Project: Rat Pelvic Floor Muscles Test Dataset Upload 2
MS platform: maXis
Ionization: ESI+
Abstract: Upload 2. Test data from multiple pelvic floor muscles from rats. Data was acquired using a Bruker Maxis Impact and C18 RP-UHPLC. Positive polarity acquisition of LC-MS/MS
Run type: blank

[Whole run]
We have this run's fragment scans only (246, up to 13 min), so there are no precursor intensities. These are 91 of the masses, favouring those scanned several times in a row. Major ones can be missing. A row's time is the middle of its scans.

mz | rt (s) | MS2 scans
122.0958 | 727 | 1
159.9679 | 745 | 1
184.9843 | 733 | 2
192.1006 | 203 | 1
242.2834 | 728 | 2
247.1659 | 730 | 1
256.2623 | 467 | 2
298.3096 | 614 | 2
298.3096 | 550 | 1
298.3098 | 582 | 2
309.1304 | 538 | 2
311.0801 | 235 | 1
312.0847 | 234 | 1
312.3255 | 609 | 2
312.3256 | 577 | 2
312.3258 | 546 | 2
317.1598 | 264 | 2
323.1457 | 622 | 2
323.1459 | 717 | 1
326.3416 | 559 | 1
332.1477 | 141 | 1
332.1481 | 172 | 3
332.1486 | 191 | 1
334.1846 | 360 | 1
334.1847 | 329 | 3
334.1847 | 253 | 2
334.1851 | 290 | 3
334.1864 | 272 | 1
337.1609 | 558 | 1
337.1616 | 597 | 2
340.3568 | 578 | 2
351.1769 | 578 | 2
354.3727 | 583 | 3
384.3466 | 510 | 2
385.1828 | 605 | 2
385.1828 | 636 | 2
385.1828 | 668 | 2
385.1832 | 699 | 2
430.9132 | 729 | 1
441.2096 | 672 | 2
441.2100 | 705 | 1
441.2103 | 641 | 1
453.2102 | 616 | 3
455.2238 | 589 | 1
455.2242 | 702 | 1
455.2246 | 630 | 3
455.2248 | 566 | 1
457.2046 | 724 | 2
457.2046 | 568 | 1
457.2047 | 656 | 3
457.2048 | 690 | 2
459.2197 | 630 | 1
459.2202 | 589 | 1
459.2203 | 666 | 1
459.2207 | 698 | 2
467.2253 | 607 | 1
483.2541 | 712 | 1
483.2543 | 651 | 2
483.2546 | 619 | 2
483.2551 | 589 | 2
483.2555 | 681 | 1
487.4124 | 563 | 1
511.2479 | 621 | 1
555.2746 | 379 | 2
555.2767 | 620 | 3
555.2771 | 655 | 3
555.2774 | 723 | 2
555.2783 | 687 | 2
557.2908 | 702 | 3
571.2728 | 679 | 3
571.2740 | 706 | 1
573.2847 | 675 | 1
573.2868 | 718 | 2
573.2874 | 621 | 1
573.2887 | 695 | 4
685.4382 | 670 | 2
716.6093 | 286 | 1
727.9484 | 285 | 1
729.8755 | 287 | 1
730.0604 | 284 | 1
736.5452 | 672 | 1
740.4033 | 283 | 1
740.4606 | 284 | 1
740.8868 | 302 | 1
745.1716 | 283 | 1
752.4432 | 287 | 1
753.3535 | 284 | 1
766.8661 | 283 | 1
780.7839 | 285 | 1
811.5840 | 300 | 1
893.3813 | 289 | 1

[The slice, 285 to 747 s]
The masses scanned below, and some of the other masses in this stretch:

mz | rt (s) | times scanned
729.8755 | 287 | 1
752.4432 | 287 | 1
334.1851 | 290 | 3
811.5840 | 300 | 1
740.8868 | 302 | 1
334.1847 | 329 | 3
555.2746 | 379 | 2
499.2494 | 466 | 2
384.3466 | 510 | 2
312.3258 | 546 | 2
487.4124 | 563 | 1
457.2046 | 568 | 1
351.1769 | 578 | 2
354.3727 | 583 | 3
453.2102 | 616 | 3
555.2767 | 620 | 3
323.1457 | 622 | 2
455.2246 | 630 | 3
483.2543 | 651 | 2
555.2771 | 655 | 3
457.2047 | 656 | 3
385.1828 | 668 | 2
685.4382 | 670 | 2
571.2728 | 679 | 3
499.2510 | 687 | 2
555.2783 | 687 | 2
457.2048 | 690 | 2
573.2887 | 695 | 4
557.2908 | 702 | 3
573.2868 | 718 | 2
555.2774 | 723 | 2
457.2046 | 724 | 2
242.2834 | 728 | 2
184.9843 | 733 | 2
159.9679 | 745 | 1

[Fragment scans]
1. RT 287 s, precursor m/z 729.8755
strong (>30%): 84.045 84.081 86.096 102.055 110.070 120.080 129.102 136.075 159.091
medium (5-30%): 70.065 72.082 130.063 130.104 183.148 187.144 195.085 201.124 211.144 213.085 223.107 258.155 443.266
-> Small ions: 136.075 C8H10NO+, 129.102 C6H13N2O+, 110.070 C5H8N3+, 86.096 C5H12N+. Formula: undetermined. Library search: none.

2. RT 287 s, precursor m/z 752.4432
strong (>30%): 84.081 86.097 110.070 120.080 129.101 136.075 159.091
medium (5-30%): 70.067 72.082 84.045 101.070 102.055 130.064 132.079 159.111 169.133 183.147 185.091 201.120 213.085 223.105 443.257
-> Small ions: 159.091 C10H11N2+, 136.075 C8H10NO+, 129.101 C6H13N2O+, 120.080 C8H10N+, 101.070 C4H9N2O+. Formula: undetermined. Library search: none.

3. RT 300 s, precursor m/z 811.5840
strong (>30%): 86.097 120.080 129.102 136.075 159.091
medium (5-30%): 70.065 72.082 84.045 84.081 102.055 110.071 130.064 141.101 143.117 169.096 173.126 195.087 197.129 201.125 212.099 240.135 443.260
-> Small ions: 159.091 C10H11N2+, 136.075 C8H10NO+, 129.102 C6H13N2O+, 120.080 C8H10N+, 110.071 C5H8N3+. Formula: undetermined. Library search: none.

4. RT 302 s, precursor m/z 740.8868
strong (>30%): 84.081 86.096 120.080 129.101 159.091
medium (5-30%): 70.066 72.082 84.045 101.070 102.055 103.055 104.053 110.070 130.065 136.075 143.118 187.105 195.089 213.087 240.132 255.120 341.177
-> Small ions: 159.091 C10H11N2+, 136.075 C8H10NO+, 120.080 C8H10N+, 110.070 C5H8N3+, 86.096 C5H12N+. Formula: undetermined. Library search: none.

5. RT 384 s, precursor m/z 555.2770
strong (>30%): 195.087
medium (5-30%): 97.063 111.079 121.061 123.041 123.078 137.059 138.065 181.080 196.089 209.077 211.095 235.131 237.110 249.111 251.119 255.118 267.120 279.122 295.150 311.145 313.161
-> Small ions: 111.079 C7H11O+. Formula: undetermined. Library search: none.

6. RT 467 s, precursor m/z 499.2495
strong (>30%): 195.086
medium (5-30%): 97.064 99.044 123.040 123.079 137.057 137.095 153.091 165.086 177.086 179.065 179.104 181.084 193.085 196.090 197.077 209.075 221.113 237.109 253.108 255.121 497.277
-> Ion formula probably C23H40NaO10+.

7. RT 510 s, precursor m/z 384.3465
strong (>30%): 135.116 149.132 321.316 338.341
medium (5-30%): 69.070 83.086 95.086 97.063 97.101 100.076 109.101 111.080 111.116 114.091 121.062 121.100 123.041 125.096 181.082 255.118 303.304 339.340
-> Mass differences fit CH2O2 to 338.341. Ion formula probably C23H46NO3+. This scan alone may not settle the call.

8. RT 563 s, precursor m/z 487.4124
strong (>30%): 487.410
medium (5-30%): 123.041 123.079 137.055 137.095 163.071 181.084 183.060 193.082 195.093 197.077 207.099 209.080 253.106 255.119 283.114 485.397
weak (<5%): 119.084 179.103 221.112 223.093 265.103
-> Ion formula probably C32H55O3+. This scan alone may not settle the call.

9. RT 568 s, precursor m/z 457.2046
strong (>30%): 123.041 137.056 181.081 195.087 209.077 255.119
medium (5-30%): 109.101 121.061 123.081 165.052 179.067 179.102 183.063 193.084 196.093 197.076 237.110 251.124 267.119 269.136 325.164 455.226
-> Mass differences fit C5H8O4 to 325.164. Formula: undetermined. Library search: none.

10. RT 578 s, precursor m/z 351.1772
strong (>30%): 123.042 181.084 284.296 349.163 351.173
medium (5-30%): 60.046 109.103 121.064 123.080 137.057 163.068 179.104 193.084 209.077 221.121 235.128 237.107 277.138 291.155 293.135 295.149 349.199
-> Ion formula probably C17H28NaO6+. The call may need more than this one scan.

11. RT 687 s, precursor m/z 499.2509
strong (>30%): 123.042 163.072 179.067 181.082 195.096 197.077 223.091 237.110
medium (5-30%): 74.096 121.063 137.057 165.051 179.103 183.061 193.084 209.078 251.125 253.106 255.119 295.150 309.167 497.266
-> Ion formula probably C23H40NaO10+.

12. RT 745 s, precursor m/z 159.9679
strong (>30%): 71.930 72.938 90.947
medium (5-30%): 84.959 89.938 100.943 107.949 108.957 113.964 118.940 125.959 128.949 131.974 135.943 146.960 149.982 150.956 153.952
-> Reads as inorganic or metal-containing ion.

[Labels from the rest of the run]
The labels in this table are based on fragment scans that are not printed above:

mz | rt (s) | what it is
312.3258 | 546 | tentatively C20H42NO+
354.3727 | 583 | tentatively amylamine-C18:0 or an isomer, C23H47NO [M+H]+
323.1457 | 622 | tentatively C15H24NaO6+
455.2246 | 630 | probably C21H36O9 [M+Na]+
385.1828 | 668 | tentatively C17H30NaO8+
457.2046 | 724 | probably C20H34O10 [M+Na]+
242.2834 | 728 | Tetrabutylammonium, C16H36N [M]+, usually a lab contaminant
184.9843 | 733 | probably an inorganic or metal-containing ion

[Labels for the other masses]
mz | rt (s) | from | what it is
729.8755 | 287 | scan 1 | unlabelled
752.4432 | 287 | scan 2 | unlabelled
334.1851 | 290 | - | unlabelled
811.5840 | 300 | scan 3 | unlabelled
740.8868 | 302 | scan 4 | unlabelled
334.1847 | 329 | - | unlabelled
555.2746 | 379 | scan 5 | unlabelled
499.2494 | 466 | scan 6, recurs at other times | tentatively C23H40NaO10+ (perhaps background, or a peak's tail)
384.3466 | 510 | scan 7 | tentatively C23H46NO3+
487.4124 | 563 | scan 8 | tentatively C32H55O3+
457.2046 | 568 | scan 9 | unlabelled
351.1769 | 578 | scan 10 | tentatively C17H28NaO6+
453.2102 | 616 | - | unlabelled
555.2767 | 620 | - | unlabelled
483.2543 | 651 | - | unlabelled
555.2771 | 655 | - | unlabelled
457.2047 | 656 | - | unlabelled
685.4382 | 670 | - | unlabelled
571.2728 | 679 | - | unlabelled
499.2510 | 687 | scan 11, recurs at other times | tentatively C23H40NaO10+ (perhaps background, or a peak's tail)
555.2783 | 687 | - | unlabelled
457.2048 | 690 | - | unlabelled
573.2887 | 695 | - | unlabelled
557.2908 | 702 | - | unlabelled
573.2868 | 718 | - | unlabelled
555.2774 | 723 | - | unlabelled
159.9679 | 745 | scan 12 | probably an inorganic or metal-containing ion